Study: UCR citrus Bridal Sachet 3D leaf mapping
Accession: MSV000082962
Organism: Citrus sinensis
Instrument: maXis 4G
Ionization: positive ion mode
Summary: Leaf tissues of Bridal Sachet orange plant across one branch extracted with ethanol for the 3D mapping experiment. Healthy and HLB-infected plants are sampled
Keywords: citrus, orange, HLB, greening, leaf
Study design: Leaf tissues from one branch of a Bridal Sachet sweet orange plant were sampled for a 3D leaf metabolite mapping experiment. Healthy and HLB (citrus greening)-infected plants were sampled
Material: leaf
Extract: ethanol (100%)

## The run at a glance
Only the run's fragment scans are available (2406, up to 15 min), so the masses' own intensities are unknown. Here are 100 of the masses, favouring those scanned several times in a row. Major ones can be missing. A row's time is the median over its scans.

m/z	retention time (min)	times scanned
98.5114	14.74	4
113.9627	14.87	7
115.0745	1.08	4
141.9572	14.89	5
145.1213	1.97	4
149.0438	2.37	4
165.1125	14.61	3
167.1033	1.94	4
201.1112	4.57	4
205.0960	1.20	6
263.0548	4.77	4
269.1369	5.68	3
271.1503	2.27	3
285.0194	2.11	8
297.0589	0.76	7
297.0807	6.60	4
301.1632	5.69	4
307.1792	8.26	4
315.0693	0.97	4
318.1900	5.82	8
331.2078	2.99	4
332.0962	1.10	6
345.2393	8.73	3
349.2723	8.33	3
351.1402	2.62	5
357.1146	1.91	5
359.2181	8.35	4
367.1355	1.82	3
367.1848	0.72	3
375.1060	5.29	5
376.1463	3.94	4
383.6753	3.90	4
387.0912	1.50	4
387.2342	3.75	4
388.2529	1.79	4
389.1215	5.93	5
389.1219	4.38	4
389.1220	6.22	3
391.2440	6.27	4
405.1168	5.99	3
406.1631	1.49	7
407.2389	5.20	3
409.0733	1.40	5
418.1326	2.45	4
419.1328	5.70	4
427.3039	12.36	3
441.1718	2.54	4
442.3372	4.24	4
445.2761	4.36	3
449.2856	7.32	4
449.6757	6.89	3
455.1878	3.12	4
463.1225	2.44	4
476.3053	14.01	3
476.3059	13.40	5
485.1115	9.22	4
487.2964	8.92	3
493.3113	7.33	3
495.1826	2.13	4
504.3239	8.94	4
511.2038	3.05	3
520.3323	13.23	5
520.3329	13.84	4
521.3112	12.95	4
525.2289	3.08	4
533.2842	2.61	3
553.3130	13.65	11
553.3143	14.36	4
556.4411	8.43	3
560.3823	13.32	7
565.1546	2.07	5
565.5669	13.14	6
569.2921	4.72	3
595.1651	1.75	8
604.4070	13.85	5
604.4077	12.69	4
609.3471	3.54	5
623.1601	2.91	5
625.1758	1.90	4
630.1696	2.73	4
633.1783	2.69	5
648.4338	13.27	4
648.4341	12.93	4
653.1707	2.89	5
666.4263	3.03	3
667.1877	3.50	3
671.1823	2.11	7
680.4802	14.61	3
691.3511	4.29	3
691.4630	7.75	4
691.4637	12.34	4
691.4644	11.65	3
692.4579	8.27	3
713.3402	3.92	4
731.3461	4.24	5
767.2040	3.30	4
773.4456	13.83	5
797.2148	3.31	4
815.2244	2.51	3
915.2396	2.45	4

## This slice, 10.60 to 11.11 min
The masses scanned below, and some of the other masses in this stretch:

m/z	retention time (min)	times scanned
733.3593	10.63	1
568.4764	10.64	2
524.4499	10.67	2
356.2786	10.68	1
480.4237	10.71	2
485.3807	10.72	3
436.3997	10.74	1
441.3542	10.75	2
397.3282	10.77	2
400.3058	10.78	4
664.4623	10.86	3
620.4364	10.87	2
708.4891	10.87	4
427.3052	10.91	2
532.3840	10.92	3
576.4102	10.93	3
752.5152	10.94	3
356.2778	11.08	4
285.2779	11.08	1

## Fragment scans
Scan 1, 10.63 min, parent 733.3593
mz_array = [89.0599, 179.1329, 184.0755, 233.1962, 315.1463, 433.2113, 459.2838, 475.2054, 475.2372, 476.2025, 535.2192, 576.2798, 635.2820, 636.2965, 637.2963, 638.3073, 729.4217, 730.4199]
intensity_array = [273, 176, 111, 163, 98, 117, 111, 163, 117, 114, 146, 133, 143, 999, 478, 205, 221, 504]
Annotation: Small ions: 89.0599 C4H9O2+. Often a marker: 89.0599 (polyethylene glycol unit); isomers are possible.

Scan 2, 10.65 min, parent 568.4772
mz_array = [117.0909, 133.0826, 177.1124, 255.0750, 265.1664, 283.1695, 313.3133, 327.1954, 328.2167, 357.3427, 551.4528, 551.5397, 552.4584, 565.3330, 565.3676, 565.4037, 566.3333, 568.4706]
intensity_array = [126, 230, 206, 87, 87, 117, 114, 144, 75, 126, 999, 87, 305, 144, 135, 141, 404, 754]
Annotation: The ion is C30H66NO8+. A better scan would help confirm this.

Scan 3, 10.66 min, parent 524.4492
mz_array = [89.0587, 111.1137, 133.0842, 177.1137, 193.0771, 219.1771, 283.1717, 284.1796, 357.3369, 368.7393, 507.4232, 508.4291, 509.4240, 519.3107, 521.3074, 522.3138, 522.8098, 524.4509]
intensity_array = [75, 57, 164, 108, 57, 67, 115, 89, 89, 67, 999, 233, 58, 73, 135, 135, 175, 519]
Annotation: Ion C28H62NO7+, likely [M+NH4]+ of C28H58O7; structure open. Likely class: Organooxygen compounds. A better scan would help confirm this.
Peaks:
283.1717 C12H27O7+
507.4232 C28H59O7+ (NH3 lost)
524.4509 C28H62NO7+ (precursor)
Structure candidates for C28H58O7 [M+NH4]+, most likely first:
CCCCCCCCCCCCCCCCOCCOCCOCCOCCOCCOCCO: 47%
other: 53%

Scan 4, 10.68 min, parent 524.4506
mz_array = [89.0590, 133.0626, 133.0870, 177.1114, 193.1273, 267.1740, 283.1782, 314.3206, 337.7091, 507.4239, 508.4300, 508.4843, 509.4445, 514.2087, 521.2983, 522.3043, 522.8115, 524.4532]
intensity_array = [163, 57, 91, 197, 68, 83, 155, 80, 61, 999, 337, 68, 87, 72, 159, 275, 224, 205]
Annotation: Ion C28H62NO7+, likely [M+NH4]+ of C28H58O7; structure open. Likely class: Organooxygen compounds. A better scan would help confirm this.
Peaks:
507.4239 C28H59O7+ (NH3 lost)
524.4532 C28H62NO7+ (precursor)
Structure candidates for C28H58O7 [M+NH4]+, most likely first:
CCCCCCCCCCCCCCCCOCCOCCOCCOCCOCCOCCO: 47%
other: 53%

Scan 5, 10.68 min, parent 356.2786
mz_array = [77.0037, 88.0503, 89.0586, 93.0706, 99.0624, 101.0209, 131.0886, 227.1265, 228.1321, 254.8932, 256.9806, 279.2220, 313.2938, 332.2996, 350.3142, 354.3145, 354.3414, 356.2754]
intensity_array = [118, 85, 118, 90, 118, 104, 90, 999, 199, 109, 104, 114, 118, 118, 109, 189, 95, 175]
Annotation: Best ion formula, uncertain: C20H38NO4+. A better scan would help confirm this.

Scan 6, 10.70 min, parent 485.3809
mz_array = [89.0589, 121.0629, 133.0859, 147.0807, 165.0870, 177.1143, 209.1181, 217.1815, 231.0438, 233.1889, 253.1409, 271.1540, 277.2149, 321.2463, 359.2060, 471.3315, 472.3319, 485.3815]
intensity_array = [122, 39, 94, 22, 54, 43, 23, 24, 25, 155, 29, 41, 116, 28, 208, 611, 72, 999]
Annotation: The ion is C26H54NaO6+. This ion alone may not settle the call.

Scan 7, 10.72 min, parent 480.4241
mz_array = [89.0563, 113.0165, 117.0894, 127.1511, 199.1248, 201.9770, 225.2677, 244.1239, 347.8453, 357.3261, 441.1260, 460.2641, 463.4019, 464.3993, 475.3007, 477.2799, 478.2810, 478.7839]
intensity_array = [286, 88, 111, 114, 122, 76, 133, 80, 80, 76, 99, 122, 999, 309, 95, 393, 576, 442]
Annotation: The ion is C26H58NO6+. A better scan would help confirm this. Some main peaks are unassigned, so the spectrum may be mixed.

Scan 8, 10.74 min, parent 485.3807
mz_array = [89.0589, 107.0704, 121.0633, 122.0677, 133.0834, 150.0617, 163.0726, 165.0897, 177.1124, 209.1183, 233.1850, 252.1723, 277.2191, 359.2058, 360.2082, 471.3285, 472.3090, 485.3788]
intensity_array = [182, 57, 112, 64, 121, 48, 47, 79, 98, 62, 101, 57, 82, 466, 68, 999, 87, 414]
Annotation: The ion is C26H54NaO6+. This ion alone may not settle the call. Some main peaks are unassigned, so the spectrum may be mixed.

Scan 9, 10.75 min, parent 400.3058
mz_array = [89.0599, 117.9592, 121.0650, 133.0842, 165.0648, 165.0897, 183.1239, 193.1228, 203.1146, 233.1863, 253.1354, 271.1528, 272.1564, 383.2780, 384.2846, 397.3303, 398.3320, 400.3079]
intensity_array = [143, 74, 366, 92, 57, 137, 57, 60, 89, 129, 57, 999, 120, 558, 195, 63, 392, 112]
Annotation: Tentatively Triton X-45(n=4), CC(C)(C)CC(C)(C)c1ccc(OCCOCCOCCOCCO)cc1 (C22H38O5, [M+NH4]+).
Peaks:
121.0650 C8H9O+
165.0897 C10H13O2+
193.1228 C12H17O2+
271.1528 C14H23O5+ (C8H19N lost)
383.2780 C22H39O5+ (NH3 lost)
400.3079 C22H42NO5+ (precursor)
Structure candidates for C22H38O5 [M+NH4]+, most likely first:
Triton X-45(n=4), CC(C)(C)CC(C)(C)c1ccc(OCCOCCOCCOCCO)cc1: 68%
other: 32%

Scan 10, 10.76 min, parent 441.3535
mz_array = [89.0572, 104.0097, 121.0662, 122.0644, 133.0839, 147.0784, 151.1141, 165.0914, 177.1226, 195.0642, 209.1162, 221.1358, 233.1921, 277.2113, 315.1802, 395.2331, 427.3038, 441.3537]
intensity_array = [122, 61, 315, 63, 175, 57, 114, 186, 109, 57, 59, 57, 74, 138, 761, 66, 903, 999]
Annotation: Best ion formula, uncertain: C24H50NaO5+. This ion alone may not settle the call. Some main peaks are unassigned, so the spectrum may be mixed.

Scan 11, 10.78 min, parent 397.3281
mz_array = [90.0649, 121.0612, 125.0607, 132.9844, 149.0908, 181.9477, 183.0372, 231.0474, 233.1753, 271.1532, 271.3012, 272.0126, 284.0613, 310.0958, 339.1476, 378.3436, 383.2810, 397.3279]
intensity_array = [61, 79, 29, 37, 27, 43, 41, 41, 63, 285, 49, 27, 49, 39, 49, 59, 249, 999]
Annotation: The ion is C22H46NaO4+. This ion alone may not settle the call.

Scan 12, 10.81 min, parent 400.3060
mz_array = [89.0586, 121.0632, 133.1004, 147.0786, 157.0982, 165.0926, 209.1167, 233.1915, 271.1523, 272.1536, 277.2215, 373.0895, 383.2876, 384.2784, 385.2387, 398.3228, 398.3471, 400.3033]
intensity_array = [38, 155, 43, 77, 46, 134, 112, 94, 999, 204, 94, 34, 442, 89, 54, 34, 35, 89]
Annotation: The ion is C22H42NO5+. A better scan would help confirm this.
Peaks:
121.0632 C8H9O+
133.1004 C10H13+
147.0786 C10H11O+
209.1167 C12H17O3+
271.1523 C14H23O5+ (C8H19N lost)
400.3033 C22H42NO5+ (precursor)

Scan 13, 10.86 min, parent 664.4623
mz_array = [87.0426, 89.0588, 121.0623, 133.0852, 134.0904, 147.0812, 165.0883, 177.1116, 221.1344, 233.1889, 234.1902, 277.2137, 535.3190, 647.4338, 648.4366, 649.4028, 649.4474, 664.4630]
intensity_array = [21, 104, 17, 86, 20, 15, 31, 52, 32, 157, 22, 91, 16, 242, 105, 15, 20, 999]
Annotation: Tentatively Oxtoxynol-10, CC(C)(C)CC(C)(C)c1ccc(OCCOCCOCCOCCOCCOCCOCCOCCOCCOCCO)cc1 (C34H62O11, [M+NH4]+). Likely class: Benzene and substituted derivatives.
Peaks:
87.0426 C4H7O2+
89.0588 C4H9O2+
133.0852 C6H13O3+
147.0812 C10H11O+
177.1116 C8H17O4+
233.1889 C16H25O+
277.2137 C18H29O2+
647.4338 C34H63O11+ (NH3 lost)
664.4630 C34H66NO11+ (precursor)
Structure candidates for C34H62O11 [M+NH4]+, most likely first:
Oxtoxynol-10, CC(C)(C)CC(C)(C)c1ccc(OCCOCCOCCOCCOCCOCCOCCOCCOCCOCCO)cc1: 59%
CCCCCCCCc1ccc(OCCOCCOCCOCCOCCOCCOCCOCCOCCOCCO)cc1: 10%
CCCCCC(C)(C)c1ccc(OCCOCCOCCOCCOCCOCCOCCOCCOCCOCCO)cc1: 4%
other: 27%

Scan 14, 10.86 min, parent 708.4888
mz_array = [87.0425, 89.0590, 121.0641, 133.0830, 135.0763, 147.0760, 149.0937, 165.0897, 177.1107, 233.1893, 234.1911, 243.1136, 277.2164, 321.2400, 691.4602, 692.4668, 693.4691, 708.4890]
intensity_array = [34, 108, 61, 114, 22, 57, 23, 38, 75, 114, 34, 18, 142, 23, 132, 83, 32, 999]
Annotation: Tentatively Octoxynol-11, CC(C)(C)CC(C)(C)c1ccc(OCCOCCOCCOCCOCCOCCOCCOCCOCCOCCOCCO)cc1 (C36H66O12, [M+NH4]+).
Peaks:
87.0425 C4H7O2+
89.0590 C4H9O2+
121.0641 C8H9O+
165.0897 C10H13O2+
177.1107 C8H17O4+
233.1893 C16H25O+
243.1136 C19H15+
277.2164 C18H29O2+
321.2400 C20H33O3+
691.4602 C36H67O12+ (NH3 lost)
708.4890 C36H70NO12+ (precursor)
Structure candidates for C36H66O12 [M+NH4]+, most likely first:
Octoxynol-11, CC(C)(C)CC(C)(C)c1ccc(OCCOCCOCCOCCOCCOCCOCCOCCOCCOCCOCCO)cc1: 51%
CCCCCCCCc1ccc(OCCOCCOCCOCCOCCOCCOCCOCCOCCOCCOCCO)cc1: 11%
other: 38%

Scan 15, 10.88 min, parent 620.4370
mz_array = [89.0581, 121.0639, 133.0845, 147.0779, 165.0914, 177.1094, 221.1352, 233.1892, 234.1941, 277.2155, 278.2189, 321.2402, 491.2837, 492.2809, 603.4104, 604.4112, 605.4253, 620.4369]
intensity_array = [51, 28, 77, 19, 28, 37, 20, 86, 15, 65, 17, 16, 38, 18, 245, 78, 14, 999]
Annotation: Tentatively Igepal CA, CC(C)(C)CC(C)(C)c1ccc(OCCOCCOCCOCCOCCOCCOCCOCCOCCO)cc1 (C32H58O10, [M+NH4]+).
Peaks:
89.0581 C4H9O2+
121.0639 C8H9O+
133.0845 C6H13O3+
165.0914 C10H13O2+
233.1892 C16H25O+
277.2155 C18H29O2+
321.2402 C20H33O3+
491.2837 C24H43O10+ (C8H19N lost)
492.2809 C23H42NO10+ (C9H20 lost)
603.4104 C32H59O10+ (NH3 lost)
620.4369 C32H62NO10+ (precursor)
Structure candidates for C32H58O10 [M+NH4]+, most likely first:
Igepal CA, CC(C)(C)CC(C)(C)c1ccc(OCCOCCOCCOCCOCCOCCOCCOCCOCCO)cc1: 59%
CCCCCCCCc1ccc(OCCOCCOCCOCCOCCOCCOCCOCCOCCO)cc1: 13%
other: 28%

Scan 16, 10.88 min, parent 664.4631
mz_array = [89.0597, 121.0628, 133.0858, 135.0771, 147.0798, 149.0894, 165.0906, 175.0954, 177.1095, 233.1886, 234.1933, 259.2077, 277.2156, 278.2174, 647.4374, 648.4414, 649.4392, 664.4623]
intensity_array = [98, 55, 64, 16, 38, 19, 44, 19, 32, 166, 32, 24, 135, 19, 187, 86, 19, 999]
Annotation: Tentatively Oxtoxynol-10, CC(C)(C)CC(C)(C)c1ccc(OCCOCCOCCOCCOCCOCCOCCOCCOCCOCCO)cc1 (C34H62O11, [M+NH4]+).
Peaks:
89.0597 C4H9O2+
121.0628 C8H9O+
133.0858 C6H13O3+
147.0798 C10H11O+
165.0906 C10H13O2+
175.0954 C8H15O4+
233.1886 C16H25O+
277.2156 C18H29O2+
647.4374 C34H63O11+ (NH3 lost)
664.4623 C34H66NO11+ (precursor)
Structure candidates for C34H62O11 [M+NH4]+, most likely first:
Oxtoxynol-10, CC(C)(C)CC(C)(C)c1ccc(OCCOCCOCCOCCOCCOCCOCCOCCOCCOCCO)cc1: 58%
CCCCCCCCc1ccc(OCCOCCOCCOCCOCCOCCOCCOCCOCCOCCO)cc1: 10%
CCCCCC(C)(C)c1ccc(OCCOCCOCCOCCOCCOCCOCCOCCOCCOCCO)cc1: 4%
other: 28%

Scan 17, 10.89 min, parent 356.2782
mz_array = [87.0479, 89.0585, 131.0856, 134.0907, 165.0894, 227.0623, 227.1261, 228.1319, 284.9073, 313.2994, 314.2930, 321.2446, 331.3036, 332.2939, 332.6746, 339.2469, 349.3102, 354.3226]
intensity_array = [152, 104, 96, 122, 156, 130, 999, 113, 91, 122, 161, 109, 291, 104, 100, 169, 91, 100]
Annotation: Best ion formula, uncertain: C20H38NO4+.

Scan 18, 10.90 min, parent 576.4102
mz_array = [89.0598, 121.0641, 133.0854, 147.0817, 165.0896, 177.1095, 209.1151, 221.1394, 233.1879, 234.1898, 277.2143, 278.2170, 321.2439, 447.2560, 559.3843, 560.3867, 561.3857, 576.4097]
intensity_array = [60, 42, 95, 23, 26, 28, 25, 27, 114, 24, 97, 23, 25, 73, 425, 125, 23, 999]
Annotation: [M+NH4]+ of C30H54O9, probably Anapoe-X-114, CC(C)(C)CC(C)(C)c1ccc(OCCOCCOCCOCCOCCOCCOCCOCCO)cc1.
Peaks:
89.0598 C4H9O2+ from *CCOCCO
121.0641 C8H9O+
133.0854 C6H13O3+ from *CCOCCOCCO
165.0896 C10H13O2+
209.1151 C12H17O3+
233.1879 C16H25O+ from *CCOc1ccc(C(C)(C)CC(C)(C)C)cc1
277.2143 C18H29O2+ from *CCOCCOc1ccc(C(C)(C)CC(C)(C)C)cc1
447.2560 C22H39O9+ from *c1ccc(OCCOCCOCCOCCOCCOCCOCCOCCO)cc1
559.3843 C30H55O9+ (NH3 lost)
576.4097 C30H58NO9+ (precursor)
Structure candidates for C30H54O9 [M+NH4]+, most likely first:
Anapoe-X-114, CC(C)(C)CC(C)(C)c1ccc(OCCOCCOCCOCCOCCOCCOCCOCCO)cc1: 74%
CCCCCCCCc1ccc(OCCOCCOCCOCCOCCOCCOCCOCCO)cc1: 4%
other: 22%

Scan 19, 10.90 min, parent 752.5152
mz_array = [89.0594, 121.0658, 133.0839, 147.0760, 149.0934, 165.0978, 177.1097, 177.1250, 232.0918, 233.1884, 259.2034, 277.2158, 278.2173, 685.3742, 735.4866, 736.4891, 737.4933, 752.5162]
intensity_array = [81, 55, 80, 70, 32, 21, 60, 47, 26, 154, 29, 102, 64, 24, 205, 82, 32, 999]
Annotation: Ion C38H74NO13+, likely [M+NH4]+ of C38H70O13; structure open.
Peaks:
89.0594 C4H9O2+
121.0658 C8H9O+
133.0839 C6H13O3+
177.1250 C12H17O+
233.1884 C16H25O+
259.2034 C18H27O+
277.2158 C18H29O2+
735.4866 C38H71O13+ (NH3 lost)
752.5162 C38H74NO13+ (precursor)
Structure candidates for C38H70O13 [M+NH4]+, most likely first:
CC(C)(C)CC(C)(C)c1ccc(OCCOCCOCCOCCOCCOCCOCCOCCOCCOCCOCCOCCO)cc1: 51%
CCCCCCCCc1ccc(OCCOCCOCCOCCOCCOCCOCCOCCOCCOCCOCCOCCO)cc1: 15%
other: 34%

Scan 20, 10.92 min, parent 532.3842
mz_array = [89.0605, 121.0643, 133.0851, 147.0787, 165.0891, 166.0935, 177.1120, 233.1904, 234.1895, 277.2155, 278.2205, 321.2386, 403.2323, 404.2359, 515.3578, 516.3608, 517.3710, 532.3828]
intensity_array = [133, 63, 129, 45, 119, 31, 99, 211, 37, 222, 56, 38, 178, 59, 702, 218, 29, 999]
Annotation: [M+NH4]+ of C28H50O8, probably CC(C)(C)CC(C)(C)c1ccc(OCCOCCOCCOCCOCCOCCOCCO)cc1. Likely class: Benzene and substituted derivatives.
Peaks:
121.0643 C8H9O+
147.0787 C10H11O+
165.0891 C10H13O2+
233.1904 C16H25O+ from *CCOc1ccc(C(C)(C)CC(C)(C)C)cc1
277.2155 C18H29O2+ from *CCOCCOc1ccc(C(C)(C)CC(C)(C)C)cc1
403.2323 C20H35O8+ from *c1ccc(OCCOCCOCCOCCOCCOCCOCCO)cc1
515.3578 C28H51O8+ (NH3 lost)
532.3828 C28H54NO8+ (precursor)
Structure candidates for C28H50O8 [M+NH4]+, most likely first:
CC(C)(C)CC(C)(C)c1ccc(OCCOCCOCCOCCOCCOCCOCCO)cc1: 76%
CCCCCC(C)(C)c1ccc(OCCOCCOCCOCCOCCOCCOCCO)cc1: 4%
other: 20%

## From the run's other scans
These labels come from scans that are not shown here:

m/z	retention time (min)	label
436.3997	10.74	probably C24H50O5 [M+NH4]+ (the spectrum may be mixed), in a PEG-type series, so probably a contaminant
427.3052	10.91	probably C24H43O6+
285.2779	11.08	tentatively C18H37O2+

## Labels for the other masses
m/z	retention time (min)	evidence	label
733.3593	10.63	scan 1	unassigned
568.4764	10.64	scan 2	probably C30H66NO8+, in a PEG-type series, so probably a contaminant
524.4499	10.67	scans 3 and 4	probably C28H58O7 [M+NH4]+, in a PEG-type series, so probably a contaminant
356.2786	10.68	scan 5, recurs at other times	tentatively C20H38NO4+ (perhaps background, or a peak's tail)
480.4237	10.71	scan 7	probably C26H58NO6+ (the spectrum may be mixed), in a PEG-type series, so probably a contaminant
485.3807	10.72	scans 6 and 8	probably C26H54NaO6+
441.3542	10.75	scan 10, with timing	probably [M+Na]+ of the molecule that gives 436.3997 (C24H50O5), in a PEG-type series, so probably a contaminant
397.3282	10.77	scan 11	probably C22H46NaO4+
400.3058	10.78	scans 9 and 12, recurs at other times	tentatively Triton X-45(n=4), C22H38O5 [M+NH4]+, usually a lab contaminant (perhaps background, or a peak's tail)
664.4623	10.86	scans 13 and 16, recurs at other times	tentatively Oxtoxynol-10, C34H62O11 [M+NH4]+, usually a lab contaminant (perhaps background, or a peak's tail)
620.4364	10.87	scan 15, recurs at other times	tentatively Igepal CA, C32H58O10 [M+NH4]+, usually a lab contaminant (perhaps background, or a peak's tail)
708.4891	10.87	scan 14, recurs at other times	tentatively Octoxynol-11, C36H66O12 [M+NH4]+, usually a lab contaminant (perhaps background, or a peak's tail)
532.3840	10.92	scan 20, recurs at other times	likely CC(C)(C)CC(C)(C)c1ccc(OCCOCCOCCOCCOCCOCCOCCO)cc1, C28H50O8 [M+NH4]+, usually a lab contaminant (perhaps background, or a peak's tail)
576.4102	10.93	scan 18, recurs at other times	likely Anapoe-X-114, C30H54O9 [M+NH4]+, usually a lab contaminant (perhaps background, or a peak's tail)
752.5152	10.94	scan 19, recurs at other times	probably C38H70O13 [M+NH4]+ (perhaps background, or a peak's tail)
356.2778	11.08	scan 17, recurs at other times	tentatively C20H38NO4+ (perhaps background, or a peak's tail)

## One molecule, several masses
- At 10.74 min, 2 masses probably come from one molecule, C24H50O5, in a PEG-type series, so probably a contaminant: 436.3997 [M+NH4]+ and 441.3542 [M+Na]+.